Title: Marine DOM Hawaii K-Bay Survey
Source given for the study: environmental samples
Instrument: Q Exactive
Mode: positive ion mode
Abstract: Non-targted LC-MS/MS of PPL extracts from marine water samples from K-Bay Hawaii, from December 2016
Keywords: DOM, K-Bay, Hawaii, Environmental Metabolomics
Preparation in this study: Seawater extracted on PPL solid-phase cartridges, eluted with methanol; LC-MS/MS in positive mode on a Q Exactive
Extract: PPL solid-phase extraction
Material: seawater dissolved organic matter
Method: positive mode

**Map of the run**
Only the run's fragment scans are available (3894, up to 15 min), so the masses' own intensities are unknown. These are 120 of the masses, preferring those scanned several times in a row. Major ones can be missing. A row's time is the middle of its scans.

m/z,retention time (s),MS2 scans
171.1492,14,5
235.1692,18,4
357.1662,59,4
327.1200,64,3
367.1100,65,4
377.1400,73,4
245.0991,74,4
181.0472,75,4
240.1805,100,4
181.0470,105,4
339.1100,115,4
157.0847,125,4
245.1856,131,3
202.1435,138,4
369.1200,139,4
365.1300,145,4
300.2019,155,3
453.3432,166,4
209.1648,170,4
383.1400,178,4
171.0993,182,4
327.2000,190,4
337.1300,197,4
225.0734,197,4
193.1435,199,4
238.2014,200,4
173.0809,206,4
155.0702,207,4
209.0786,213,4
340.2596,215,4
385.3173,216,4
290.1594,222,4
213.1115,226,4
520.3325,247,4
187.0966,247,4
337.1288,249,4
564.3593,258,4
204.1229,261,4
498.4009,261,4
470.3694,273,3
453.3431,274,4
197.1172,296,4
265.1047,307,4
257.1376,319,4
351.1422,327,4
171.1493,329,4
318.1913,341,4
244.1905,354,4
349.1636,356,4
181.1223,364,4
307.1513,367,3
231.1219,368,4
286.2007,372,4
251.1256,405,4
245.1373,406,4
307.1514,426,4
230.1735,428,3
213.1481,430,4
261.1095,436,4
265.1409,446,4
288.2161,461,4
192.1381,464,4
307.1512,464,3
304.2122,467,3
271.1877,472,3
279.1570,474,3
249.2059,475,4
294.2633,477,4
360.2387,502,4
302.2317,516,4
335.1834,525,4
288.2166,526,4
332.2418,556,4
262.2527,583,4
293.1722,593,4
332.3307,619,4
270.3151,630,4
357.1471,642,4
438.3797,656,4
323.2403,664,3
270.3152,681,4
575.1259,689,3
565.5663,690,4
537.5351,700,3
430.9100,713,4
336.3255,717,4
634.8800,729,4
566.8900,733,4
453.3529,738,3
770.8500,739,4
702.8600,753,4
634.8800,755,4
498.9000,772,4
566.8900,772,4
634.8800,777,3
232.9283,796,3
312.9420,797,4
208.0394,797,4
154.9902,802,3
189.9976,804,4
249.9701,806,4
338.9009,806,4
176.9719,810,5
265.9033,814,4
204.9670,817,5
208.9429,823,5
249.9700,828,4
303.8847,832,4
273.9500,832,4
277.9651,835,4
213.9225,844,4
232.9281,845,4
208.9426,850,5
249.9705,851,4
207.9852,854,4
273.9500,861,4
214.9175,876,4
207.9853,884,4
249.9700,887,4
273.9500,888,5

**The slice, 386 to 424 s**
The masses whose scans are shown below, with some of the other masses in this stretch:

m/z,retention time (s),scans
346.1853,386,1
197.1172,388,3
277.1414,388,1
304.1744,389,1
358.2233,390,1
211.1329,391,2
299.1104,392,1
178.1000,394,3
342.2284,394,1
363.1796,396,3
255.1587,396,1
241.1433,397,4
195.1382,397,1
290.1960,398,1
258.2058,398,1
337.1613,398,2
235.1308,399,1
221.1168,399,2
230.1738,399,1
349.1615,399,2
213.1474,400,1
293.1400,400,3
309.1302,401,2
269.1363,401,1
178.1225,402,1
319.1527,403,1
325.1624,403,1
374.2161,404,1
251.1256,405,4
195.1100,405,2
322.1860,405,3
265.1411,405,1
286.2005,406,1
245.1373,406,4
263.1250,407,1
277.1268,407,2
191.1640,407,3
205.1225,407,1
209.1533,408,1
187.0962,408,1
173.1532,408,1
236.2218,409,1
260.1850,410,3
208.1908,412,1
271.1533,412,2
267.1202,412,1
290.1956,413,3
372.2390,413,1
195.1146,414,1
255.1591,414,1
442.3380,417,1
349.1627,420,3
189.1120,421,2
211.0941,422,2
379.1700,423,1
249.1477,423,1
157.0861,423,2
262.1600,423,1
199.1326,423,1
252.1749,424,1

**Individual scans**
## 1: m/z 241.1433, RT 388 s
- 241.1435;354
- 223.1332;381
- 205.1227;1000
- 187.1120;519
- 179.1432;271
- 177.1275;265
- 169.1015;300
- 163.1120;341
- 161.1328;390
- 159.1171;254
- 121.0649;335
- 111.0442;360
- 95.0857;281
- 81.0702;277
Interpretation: Peaks explained: 205.1227 C13H17O2+, 187.1120 C13H15O+, 161.1328 C12H17+. Likely formula C13H20O4 ([M+H]+, ion C13H21O4+).

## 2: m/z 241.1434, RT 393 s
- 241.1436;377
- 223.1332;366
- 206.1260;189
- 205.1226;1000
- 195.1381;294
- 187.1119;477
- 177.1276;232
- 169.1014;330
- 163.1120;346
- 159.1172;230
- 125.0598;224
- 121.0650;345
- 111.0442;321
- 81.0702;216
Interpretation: Fragment formulas: 223.1332 C13H19O3+, 205.1226 C13H17O2+, 187.1119 C13H15O+, 169.1014 C13H13+, 163.1120 C11H15O+, 121.0650 C8H9O+. Composition C13H21O4+; not identified further.

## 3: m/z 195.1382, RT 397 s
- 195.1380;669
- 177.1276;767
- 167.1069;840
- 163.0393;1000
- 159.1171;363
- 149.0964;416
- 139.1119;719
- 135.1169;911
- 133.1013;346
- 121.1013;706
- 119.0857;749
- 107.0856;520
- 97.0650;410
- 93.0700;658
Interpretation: Losses from the precursor: H2O to 177.1276, C2H4 to 167.1069, C2H6O to 149.0964, C2H4O2 to 135.1169. Fragment formulas: 177.1276 C12H17O+, 167.1069 C10H15O2+, 139.1119 C9H15O+, 135.1169 C10H15+, 121.1013 C9H13+, 119.0857 C9H11+. Composition C12H19O2+; not identified further.

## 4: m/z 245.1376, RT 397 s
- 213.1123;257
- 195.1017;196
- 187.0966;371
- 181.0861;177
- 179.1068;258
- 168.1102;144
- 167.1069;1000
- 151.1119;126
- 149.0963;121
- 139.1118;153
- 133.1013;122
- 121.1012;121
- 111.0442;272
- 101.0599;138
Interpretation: Fragment formulas: 187.0966 C9H15O4+, 167.1069 C10H15O2+. Likely formula C12H20O5 ([M+H]+, ion C12H21O5+).

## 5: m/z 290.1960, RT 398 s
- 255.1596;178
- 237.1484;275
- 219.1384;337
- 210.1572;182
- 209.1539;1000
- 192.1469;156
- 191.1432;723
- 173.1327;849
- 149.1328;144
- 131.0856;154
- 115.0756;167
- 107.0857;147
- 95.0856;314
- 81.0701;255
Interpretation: Assigned product ions: 209.1539 C13H21O2+, 173.1327 C13H17+. Likely formula C14H24O5 ([M+NH4]+, ion C14H28NO5+).

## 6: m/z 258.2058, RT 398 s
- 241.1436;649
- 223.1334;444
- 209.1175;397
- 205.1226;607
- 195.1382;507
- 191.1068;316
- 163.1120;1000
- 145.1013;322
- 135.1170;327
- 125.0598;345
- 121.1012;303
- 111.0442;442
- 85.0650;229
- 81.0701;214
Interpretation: Peaks explained: 195.1382 C12H19O2+, 163.1120 C11H15O+, 111.0442 C6H7O2+. Composition C14H28NO3+; not identified further.

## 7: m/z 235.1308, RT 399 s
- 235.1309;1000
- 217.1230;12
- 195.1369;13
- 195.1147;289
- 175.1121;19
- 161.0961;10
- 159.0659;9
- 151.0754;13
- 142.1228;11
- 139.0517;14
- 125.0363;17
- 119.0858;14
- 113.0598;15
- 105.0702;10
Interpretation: Composition C12H20NaO3+; not identified further. Another ion of the same compound would help confirm this.

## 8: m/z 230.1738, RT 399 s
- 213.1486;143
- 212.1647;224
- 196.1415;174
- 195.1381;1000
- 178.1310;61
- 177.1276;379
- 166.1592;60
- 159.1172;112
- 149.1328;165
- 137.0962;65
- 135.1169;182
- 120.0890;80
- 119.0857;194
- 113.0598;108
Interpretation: Peaks explained: 212.1647 C12H22NO2+, 195.1381 C12H19O2+, 177.1276 C12H17O+, 119.0857 C9H11+. Composition C12H24NO3+; not identified further.

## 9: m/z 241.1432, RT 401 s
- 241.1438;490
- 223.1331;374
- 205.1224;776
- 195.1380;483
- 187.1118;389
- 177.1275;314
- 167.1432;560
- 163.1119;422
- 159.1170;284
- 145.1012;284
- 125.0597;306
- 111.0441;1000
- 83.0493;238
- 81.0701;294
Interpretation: Fragment formulas: 205.1224 C13H17O2+, 195.1380 C12H19O2+, 187.1118 C13H15O+, 167.1432 C11H19O+, 163.1119 C11H15O+, 111.0441 C6H7O2+. Composition C13H21O4+; not identified further.

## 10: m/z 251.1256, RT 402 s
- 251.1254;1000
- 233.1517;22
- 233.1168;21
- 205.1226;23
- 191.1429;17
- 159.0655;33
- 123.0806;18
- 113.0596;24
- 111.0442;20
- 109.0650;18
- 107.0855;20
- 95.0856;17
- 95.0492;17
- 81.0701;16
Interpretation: Assigned product ions: 159.0655 C7H11O4+, 113.0596 C6H9O2+, 111.0442 C6H7O2+, 107.0855 C8H11+. Likely formula C12H20O4 ([M+Na]+, ion C12H20NaO4+).

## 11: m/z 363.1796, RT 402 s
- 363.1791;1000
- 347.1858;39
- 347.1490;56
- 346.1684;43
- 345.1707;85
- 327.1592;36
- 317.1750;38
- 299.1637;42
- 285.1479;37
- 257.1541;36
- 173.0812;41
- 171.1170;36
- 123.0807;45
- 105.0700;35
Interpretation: Fragment formulas: 347.1490 C19H23O6+, 345.1707 C20H25O5+, 123.0807 C8H11O+. Likely formula C20H26O6 ([M+H]+, ion C20H27O6+).

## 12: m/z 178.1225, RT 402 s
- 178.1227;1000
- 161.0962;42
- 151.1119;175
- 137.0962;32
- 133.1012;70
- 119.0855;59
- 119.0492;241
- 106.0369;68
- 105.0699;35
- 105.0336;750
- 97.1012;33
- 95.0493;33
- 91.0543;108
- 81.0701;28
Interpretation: Fragments: 151.1119 C10H15O+, 119.0492 C8H7O+, 105.0336 C7H5O+. Composition C11H16NO+; not identified further.

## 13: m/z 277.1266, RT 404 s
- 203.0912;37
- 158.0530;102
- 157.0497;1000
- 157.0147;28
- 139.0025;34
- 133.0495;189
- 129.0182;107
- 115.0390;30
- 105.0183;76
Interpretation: Peaks explained: 157.0497 C7H9O4+, 133.0495 C5H9O4+, 129.0182 C5H5O4+, 105.0183 C3H5O4+. Level 2: Triethyl citrate | C12H20O7 | [M+H]+ | CCOC(=O)CC(O)(CC(=O)OCC)C(=O)OCC Regioisomers cannot be ruled out by MS2. (Carboxylic acids and derivatives)

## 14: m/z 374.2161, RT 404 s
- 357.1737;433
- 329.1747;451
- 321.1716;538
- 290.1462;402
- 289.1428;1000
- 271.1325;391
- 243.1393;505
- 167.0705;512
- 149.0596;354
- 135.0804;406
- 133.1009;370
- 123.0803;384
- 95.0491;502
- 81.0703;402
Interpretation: By mass alone: 133.1009 C10H13+, 81.0703 C6H9+. Candidate ion formulas, none certain: C18H32NO7+, score 0.35. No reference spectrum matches.

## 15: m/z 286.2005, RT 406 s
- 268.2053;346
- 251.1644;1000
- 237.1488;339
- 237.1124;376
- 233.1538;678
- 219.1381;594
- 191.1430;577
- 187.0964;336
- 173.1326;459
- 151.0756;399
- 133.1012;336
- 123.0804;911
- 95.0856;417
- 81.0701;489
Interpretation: Assigned product ions: 251.1644 C15H23O3+, 233.1538 C15H21O2+, 219.1381 C14H19O2+, 123.0804 C8H11O+. Likely formula C15H24O4 ([M+NH4]+, ion C15H28NO4+).

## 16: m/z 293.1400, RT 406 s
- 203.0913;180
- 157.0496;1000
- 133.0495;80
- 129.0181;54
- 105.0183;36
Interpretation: Candidate ion formulas, none certain: C16H21O5+, score 0.34. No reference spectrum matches.

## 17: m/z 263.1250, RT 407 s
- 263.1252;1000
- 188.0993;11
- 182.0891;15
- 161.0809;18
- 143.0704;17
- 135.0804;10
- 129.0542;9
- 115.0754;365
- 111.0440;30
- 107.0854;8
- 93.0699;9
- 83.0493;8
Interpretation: No formula scored well. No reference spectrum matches.

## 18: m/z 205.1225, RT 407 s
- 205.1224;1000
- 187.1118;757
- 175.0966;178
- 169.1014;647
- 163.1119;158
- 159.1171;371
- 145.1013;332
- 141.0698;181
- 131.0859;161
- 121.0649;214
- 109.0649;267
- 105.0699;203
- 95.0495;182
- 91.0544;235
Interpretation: Fragment formulas: 187.1118 C13H15O+, 169.1014 C13H13+, 159.1171 C12H15+, 145.1013 C11H13+. Composition C13H17O2+; not identified further.

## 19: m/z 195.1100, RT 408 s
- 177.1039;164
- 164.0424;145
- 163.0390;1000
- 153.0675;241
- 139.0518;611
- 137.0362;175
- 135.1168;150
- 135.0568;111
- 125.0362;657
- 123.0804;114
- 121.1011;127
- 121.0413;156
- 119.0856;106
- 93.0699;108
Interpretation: No formula scored well. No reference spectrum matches.

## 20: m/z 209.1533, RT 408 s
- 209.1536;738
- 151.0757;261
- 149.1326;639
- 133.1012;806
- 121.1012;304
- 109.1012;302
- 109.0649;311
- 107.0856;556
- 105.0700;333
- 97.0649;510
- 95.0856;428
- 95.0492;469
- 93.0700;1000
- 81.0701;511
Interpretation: Peaks explained: 149.1326 C11H17+, 133.1012 C10H13+, 107.0856 C8H11+, 93.0700 C7H9+. Composition C13H21O2+; not identified further.

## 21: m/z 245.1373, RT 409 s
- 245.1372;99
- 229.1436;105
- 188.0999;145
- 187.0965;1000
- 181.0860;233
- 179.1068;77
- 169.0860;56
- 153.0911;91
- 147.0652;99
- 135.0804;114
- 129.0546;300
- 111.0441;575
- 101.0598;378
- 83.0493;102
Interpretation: Best ion formula, uncertain: C12H21O5+. This scan alone may not settle the call.

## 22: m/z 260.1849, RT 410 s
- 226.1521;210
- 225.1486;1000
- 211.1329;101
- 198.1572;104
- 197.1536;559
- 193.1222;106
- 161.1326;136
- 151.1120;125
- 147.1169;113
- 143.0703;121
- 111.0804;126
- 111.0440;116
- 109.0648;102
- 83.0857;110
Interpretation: Likely formula C13H22O4 ([M+NH4]+, ion C13H26NO4+).

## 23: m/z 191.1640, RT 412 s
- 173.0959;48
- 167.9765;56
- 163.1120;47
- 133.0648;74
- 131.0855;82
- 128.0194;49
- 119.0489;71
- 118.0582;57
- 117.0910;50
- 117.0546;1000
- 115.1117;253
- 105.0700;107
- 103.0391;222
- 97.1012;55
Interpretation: Best ion formula, uncertain: C10H23O3+. This scan alone may not settle the call. Some main peaks are unassigned, so the spectrum may be mixed.

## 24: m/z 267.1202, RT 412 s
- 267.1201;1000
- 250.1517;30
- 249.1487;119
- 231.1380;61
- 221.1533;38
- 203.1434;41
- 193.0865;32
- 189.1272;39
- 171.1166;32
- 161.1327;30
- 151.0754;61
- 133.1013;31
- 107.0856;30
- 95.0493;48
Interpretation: Assigned product ions: 193.0865 C11H13O3+, 151.0754 C9H11O2+, 133.1013 C10H13+, 107.0856 C8H11+, 95.0493 C6H7O+. Best ion formula, uncertain: C12H20NaO5+.

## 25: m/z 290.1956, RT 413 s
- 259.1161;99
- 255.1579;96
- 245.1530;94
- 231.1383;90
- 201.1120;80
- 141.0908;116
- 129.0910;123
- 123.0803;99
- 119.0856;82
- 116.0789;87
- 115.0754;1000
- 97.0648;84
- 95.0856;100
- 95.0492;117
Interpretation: Assigned ions: 141.0908 C8H13O2+, 129.0910 C7H13O2+, 123.0803 C8H11O+, 115.0754 C6H11O2+, 95.0856 C7H11+, 95.0492 C6H7O+. Best ion formula, uncertain: C14H28NO5+.

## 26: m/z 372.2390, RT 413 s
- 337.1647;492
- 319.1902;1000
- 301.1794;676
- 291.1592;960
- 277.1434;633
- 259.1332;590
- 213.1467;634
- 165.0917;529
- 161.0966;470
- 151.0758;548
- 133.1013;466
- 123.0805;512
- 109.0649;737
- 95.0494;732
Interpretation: By mass alone: 133.1013 C10H13+, 95.0494 C6H7O+. Candidate ion formulas, none certain: C19H34NO6+, score 0.48. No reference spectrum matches.

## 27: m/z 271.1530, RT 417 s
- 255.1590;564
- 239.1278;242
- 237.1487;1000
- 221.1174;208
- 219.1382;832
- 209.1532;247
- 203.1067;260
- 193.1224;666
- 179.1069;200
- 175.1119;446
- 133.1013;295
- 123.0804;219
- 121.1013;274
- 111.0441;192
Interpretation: Losses from the precursor: CH4O to 239.1278. Likely formula C14H22O5 ([M+H]+, ion C14H23O5+). This scan alone may not settle the call.

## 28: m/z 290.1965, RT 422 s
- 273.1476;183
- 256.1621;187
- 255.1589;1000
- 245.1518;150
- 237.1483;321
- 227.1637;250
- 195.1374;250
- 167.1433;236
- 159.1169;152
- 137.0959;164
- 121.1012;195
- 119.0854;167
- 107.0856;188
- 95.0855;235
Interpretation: Losses from the precursor: H2O + NH3 to 255.1589. Assigned product ions: 255.1589 C14H23O4+, 237.1483 C14H21O3+, 227.1637 C13H23O3+, 195.1374 C12H19O2+, 167.1433 C11H19O+, 95.0855 C7H11+. Best ion formula, uncertain: C14H28NO5+.

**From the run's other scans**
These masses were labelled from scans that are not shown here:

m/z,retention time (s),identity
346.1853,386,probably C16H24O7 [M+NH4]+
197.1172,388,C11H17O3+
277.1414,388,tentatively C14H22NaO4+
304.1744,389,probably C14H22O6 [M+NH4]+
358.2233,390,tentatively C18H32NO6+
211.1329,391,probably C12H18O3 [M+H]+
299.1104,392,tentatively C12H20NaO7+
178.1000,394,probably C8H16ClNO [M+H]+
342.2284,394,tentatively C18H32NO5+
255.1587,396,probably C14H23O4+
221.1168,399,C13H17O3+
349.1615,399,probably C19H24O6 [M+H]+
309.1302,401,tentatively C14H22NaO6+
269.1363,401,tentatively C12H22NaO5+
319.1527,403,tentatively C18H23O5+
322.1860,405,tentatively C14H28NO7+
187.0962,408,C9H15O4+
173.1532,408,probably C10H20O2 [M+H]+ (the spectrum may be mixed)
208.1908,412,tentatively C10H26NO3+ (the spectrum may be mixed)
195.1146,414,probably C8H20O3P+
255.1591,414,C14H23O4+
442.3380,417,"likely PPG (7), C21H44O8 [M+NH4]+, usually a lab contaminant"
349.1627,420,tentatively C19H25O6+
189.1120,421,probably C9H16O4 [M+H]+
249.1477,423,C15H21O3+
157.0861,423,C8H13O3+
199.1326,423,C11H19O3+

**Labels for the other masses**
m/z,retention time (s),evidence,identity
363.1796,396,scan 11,probably C20H26O6 [M+H]+
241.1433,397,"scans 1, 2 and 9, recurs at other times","probably C13H20O4 [M+H]+ (perhaps background, or a peak's tail)"
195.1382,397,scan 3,C12H19O2+
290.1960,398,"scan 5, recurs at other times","probably C14H24O5 [M+NH4]+ (perhaps background, or a peak's tail)"
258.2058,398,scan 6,C14H28NO3+
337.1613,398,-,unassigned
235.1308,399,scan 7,probably C12H20NaO3+
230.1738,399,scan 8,C12H24NO3+
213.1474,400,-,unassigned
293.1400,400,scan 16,unassigned
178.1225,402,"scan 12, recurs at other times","C11H16NO+ (perhaps background, or a peak's tail)"
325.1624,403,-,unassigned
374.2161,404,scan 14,unassigned
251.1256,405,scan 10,probably C12H20O4 [M+Na]+
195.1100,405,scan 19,unassigned
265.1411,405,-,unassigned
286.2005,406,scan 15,probably C15H24O4 [M+NH4]+
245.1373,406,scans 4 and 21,probably C12H20O5 [M+H]+
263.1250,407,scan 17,unassigned
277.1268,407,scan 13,"putatively Triethyl citrate, C12H20O7 [M+H]+, usually a lab contaminant"
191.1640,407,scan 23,tentatively C10H23O3+ (the spectrum may be mixed)
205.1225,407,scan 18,C13H17O2+
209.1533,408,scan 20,C13H21O2+
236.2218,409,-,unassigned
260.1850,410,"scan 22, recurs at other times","probably C13H22O4 [M+NH4]+ (perhaps background, or a peak's tail)"
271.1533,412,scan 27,probably C14H22O5 [M+H]+
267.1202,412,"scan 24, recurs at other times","tentatively C12H20NaO5+ (perhaps background, or a peak's tail)"
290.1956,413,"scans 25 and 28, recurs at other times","tentatively C14H28NO5+ (perhaps background, or a peak's tail)"
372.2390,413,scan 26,unassigned
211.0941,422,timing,probably [M+Na]+ of the molecule that gives 189.1120 (C9H16O4)
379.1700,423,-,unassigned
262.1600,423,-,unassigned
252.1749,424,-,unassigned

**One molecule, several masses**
- At 421 s, 2 masses probably come from one molecule, C9H16O4: 189.1120 [M+H]+ and 211.0941 [M+Na]+.